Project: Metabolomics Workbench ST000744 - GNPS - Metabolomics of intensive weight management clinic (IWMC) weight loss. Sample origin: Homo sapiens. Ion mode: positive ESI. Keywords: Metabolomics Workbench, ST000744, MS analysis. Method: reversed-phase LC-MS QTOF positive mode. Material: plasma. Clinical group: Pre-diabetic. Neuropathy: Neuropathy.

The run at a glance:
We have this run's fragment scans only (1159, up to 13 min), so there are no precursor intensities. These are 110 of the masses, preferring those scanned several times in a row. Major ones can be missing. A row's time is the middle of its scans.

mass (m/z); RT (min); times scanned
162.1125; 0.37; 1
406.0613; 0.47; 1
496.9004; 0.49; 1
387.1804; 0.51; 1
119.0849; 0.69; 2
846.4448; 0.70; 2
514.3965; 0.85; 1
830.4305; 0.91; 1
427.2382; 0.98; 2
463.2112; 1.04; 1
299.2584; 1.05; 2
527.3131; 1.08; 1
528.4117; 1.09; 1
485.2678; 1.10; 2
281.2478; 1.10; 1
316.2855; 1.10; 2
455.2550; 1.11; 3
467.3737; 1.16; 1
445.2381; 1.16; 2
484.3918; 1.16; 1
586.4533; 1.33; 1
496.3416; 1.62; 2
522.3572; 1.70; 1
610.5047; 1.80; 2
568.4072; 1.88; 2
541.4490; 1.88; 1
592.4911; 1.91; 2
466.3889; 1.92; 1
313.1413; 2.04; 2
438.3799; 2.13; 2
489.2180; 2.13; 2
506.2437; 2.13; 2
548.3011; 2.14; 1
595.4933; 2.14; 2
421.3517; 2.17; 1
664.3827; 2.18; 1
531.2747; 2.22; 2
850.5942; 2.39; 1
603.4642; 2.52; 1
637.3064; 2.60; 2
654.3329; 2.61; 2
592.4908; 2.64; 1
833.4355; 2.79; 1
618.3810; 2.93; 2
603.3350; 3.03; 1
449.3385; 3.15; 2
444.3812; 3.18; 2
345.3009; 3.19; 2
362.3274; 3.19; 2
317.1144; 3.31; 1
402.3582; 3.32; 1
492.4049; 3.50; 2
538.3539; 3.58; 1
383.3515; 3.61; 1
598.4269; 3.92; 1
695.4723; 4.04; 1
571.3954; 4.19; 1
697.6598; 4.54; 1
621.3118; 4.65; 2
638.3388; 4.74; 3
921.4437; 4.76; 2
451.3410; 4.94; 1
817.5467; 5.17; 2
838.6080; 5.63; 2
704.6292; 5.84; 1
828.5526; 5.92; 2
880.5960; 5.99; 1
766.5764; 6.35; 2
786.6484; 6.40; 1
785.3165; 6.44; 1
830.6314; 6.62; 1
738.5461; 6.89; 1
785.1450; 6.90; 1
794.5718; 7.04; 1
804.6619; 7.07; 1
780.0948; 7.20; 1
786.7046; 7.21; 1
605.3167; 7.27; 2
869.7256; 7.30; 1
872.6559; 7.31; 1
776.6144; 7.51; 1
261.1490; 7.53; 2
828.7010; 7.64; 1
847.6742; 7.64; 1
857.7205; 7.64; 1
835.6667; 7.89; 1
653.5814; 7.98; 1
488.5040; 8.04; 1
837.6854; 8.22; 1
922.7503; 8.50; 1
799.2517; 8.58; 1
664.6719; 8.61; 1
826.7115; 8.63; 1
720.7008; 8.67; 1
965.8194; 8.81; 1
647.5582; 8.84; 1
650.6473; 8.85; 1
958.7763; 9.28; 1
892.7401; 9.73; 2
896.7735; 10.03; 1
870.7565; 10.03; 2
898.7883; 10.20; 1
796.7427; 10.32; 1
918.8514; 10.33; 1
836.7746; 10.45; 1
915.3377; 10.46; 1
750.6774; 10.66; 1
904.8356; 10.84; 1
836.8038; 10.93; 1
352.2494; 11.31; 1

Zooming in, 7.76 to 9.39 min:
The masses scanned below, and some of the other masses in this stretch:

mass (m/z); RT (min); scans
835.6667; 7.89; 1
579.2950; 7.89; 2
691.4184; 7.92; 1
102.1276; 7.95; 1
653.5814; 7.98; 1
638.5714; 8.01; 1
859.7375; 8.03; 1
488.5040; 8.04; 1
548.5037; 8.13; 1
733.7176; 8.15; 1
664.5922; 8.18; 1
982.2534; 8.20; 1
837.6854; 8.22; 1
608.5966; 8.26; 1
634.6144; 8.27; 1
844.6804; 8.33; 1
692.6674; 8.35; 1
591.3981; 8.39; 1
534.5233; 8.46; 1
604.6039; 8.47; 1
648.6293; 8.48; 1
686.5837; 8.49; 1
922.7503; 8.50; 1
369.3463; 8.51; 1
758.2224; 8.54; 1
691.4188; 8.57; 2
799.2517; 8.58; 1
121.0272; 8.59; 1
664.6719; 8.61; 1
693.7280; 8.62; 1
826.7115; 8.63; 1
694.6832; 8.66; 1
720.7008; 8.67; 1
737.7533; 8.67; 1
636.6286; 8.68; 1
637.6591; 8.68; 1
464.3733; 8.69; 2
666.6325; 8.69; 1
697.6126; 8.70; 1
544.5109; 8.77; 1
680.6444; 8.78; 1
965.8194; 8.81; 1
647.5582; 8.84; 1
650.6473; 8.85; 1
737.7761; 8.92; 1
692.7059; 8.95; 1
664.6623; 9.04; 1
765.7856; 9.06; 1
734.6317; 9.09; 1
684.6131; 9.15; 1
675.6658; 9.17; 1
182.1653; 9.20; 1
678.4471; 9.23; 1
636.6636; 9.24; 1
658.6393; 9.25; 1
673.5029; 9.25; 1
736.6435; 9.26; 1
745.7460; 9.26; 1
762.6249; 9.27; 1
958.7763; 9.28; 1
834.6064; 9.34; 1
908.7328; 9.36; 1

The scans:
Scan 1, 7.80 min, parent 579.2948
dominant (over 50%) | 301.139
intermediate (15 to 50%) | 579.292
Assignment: Best ion formula, uncertain: C32H44NaO8+. This scan alone may not settle the call.

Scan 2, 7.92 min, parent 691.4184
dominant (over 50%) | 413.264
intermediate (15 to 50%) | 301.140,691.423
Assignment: Best ion formula, uncertain: C40H60NaO8+. (p = 0.81).
Annotated peaks:
  691.423 = C40H60NaO8+ (precursor)
  413.264 = C24H38NaO4+
  301.140 = C16H22NaO4+

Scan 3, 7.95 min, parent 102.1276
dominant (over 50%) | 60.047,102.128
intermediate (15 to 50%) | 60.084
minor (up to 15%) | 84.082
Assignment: Best ion formula, uncertain: C6H16N+.

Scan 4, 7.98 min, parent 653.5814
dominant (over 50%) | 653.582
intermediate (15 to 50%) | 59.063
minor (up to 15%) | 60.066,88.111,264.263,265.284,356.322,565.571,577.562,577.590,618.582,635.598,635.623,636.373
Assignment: Best ion formula, uncertain: C39H77N2O5+. Another ion of the same compound would help confirm this.

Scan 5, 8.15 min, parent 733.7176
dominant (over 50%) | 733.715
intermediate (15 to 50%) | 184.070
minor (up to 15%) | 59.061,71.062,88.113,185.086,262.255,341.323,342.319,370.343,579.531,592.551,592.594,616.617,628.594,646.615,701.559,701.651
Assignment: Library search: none. Formula: undetermined. Small ions: 88.113 C5H14N+, 59.061 C2H7N2+.

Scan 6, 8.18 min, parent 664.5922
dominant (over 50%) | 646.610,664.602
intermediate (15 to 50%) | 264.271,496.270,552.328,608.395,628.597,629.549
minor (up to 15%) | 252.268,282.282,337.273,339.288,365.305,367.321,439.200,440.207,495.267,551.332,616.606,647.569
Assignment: Best ion formula, uncertain: C41H78NO5+. This scan alone may not settle the call.

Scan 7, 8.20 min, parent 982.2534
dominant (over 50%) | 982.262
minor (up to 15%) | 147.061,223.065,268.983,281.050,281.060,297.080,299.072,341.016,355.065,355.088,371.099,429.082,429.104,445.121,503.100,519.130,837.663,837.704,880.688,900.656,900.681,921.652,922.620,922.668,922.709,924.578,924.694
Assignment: Reads as siloxane background ion. (p = 0.95)

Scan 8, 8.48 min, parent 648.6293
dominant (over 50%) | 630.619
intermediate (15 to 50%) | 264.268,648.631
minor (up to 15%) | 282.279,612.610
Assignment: The fragments point to ceramide: Cer 18:1;O2/24:1, C42H81NO3, [M+H]+.
Annotated peaks:
  648.631 = C42H82NO3+ (precursor)
  630.619 = C42H80NO2+ (loss of H2O)
  612.610 = C42H78NO+ (loss of 2 H2O)
  282.279 = C18H36NO+
  264.268 = C18H34N+

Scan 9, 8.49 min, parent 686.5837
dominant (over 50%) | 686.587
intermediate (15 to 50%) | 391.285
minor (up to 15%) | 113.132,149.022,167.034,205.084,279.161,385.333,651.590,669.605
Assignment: Comes out with scan 8, and the two masses fit one molecule, C42H81NO3, as [M+H]+ there and [M+K]+ here. That would make the ion C42H81KNO3+.

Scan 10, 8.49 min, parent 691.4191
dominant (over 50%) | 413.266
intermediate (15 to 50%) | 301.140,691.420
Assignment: Best ion formula, uncertain: C40H60NaO8+. (p = 0.75).
Annotated peaks:
  691.420 = C40H60NaO8+ (precursor)
  301.140 = C16H22NaO4+

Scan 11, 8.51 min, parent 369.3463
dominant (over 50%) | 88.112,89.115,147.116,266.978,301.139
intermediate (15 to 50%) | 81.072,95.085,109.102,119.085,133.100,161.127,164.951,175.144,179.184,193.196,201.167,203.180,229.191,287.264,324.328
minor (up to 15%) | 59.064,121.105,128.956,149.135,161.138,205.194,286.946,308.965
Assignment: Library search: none. Formula: undetermined. Small ions: 147.116 C11H15+, 119.085 C9H11+, 95.085 C7H11+, 88.112 C5H14N+.

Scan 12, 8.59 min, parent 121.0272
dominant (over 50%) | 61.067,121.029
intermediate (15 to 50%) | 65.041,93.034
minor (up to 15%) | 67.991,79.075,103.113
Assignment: Likely formula C7H4O2 ([M+H]+, ion C7H5O2+). Much of the strong signal is not assigned to this ion.

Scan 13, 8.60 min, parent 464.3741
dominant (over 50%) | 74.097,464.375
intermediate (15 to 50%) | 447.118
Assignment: Best ion formula, uncertain: C28H50NO4+. (p = 0.82).
Annotated peaks:
  464.375 = C28H50NO4+ (precursor)
  74.097 = C4H12N+

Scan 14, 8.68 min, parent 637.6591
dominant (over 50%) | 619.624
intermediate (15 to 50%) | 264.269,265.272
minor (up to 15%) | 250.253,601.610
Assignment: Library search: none. Formula candidates: C41H85N2O2+ 0.19.

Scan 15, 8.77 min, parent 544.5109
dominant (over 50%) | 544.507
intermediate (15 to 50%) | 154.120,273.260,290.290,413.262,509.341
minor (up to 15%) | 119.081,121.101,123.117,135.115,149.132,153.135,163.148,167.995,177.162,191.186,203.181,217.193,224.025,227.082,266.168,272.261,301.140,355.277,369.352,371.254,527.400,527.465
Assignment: Best ion formula, uncertain: C36H66NO2+. This scan alone may not settle the call.

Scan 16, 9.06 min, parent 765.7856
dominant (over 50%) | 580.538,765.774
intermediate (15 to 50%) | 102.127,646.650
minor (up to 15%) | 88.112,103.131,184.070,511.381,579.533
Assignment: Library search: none. Formula: undetermined. Small ions: 102.127 C6H16N+, 88.112 C5H14N+.

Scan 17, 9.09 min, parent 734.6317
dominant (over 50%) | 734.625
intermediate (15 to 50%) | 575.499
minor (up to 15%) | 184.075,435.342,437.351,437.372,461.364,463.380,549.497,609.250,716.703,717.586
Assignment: Likely formula C45H80O6 ([M+NH4]+, ion C45H84NO6+). (p = 0.84).
Annotated peaks:
  734.625 = C45H84NO6+ (precursor)
  575.499 = C37H67O4+
  461.364 = C29H49O4+
  184.075 = C12H10NO+

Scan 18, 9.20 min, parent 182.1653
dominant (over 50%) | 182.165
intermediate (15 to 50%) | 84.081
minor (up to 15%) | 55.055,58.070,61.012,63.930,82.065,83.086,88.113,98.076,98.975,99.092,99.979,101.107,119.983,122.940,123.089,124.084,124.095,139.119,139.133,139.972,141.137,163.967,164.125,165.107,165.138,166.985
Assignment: Likely formula C10H19N3 ([M+H]+, ion C10H20N3+).

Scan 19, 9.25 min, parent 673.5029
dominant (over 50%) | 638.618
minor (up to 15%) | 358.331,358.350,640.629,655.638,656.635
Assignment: Reads as inorganic or metal-containing ion. (p = 0.80)

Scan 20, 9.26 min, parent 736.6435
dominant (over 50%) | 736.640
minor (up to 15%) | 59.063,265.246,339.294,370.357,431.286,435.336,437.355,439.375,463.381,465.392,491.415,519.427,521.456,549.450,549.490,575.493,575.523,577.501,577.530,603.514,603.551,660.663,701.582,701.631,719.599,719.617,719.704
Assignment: Best ion formula, uncertain: C45H86NO6+.

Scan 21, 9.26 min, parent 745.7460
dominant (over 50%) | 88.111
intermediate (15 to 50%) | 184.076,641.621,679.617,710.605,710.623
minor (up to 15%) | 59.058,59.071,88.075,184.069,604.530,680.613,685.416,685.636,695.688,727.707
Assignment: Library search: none. Formula: undetermined. Small ions: 88.111 C5H14N+, 88.075 C4H10NO+.

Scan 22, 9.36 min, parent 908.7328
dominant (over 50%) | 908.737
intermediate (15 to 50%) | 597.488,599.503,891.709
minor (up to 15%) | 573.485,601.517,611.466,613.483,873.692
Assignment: Likely formula C57H94O7 ([M+NH4]+, ion C57H98NO7+). (p = 0.97).
Annotated peaks:
  908.737 = C57H98NO7+ (precursor)
  891.709 = C57H95O7+ (loss of NH3)
  873.692 = C57H93O6+ (loss of H2O + NH3)
  613.483 = C39H65O5+
  611.466 = C39H63O5+
  601.517 = C39H69O4+
  599.503 = C39H67O4+
  597.488 = C39H65O4+
  573.485 = C37H65O4+

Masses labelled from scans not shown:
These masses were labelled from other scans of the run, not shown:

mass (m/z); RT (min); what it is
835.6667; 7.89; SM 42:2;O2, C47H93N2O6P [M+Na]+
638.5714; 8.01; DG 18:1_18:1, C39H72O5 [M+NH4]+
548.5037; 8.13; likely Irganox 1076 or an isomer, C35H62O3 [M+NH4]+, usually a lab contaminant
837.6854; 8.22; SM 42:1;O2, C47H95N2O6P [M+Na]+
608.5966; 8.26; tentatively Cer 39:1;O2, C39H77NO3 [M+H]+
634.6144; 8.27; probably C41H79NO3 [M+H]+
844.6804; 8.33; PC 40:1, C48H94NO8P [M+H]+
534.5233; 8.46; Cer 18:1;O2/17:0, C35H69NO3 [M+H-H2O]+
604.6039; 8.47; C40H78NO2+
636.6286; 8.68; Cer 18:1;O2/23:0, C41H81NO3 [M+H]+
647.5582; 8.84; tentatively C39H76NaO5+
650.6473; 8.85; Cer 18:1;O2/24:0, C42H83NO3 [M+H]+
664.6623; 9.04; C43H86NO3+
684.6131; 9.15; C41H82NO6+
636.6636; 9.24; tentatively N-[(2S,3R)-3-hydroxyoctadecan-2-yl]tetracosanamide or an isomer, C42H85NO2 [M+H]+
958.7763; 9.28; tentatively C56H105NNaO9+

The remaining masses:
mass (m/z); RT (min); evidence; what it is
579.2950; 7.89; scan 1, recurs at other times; tentatively C32H44NaO8+ (perhaps background, or a peak's tail)
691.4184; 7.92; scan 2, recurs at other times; tentatively C40H60NaO8+ (perhaps background, or a peak's tail)
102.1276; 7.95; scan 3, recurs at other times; tentatively C6H16N+ (perhaps background, or a peak's tail)
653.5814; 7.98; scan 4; tentatively C39H77N2O5+
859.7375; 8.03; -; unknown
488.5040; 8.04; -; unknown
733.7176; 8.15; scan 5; unknown
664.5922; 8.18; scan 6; tentatively C41H78NO5+
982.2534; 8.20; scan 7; probably a siloxane background ion
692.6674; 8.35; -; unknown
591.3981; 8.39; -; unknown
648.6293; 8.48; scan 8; Cer 18:1;O2/24:1, C42H81NO3 [M+H]+
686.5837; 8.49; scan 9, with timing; probably [M+K]+ of the molecule that gives 648.6293 (Cer 18:1;O2/24:1)
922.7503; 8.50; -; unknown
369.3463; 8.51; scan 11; unknown
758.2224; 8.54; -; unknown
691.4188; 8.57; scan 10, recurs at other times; tentatively C40H60NaO8+ (perhaps background, or a peak's tail)
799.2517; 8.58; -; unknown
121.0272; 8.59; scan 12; probably C7H4O2 [M+H]+ (the spectrum may be mixed)
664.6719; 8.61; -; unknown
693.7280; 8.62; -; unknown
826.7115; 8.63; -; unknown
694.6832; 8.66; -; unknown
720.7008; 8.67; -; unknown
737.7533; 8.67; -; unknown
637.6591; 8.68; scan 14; unknown
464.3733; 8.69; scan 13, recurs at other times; tentatively C28H50NO4+ (perhaps background, or a peak's tail)
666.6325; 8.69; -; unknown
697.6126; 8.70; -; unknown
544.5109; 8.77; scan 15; tentatively C36H66NO2+
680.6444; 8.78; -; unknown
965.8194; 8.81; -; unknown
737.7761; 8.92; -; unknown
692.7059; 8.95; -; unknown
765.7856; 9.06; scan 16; unknown
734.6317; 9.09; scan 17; probably C45H80O6 [M+NH4]+
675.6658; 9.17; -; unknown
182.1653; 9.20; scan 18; probably C10H19N3 [M+H]+
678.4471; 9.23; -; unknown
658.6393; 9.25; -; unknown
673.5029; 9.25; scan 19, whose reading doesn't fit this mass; unknown
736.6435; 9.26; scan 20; tentatively C45H86NO6+
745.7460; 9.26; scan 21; unknown
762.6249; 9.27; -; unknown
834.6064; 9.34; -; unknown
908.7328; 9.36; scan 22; probably C57H94O7 [M+NH4]+

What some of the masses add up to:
- At 8.48 min, 2 masses probably come from one molecule, Cer 18:1;O2/24:1 (C42H81NO3): 648.6293 [M+H]+ and 686.5837 [M+K]+.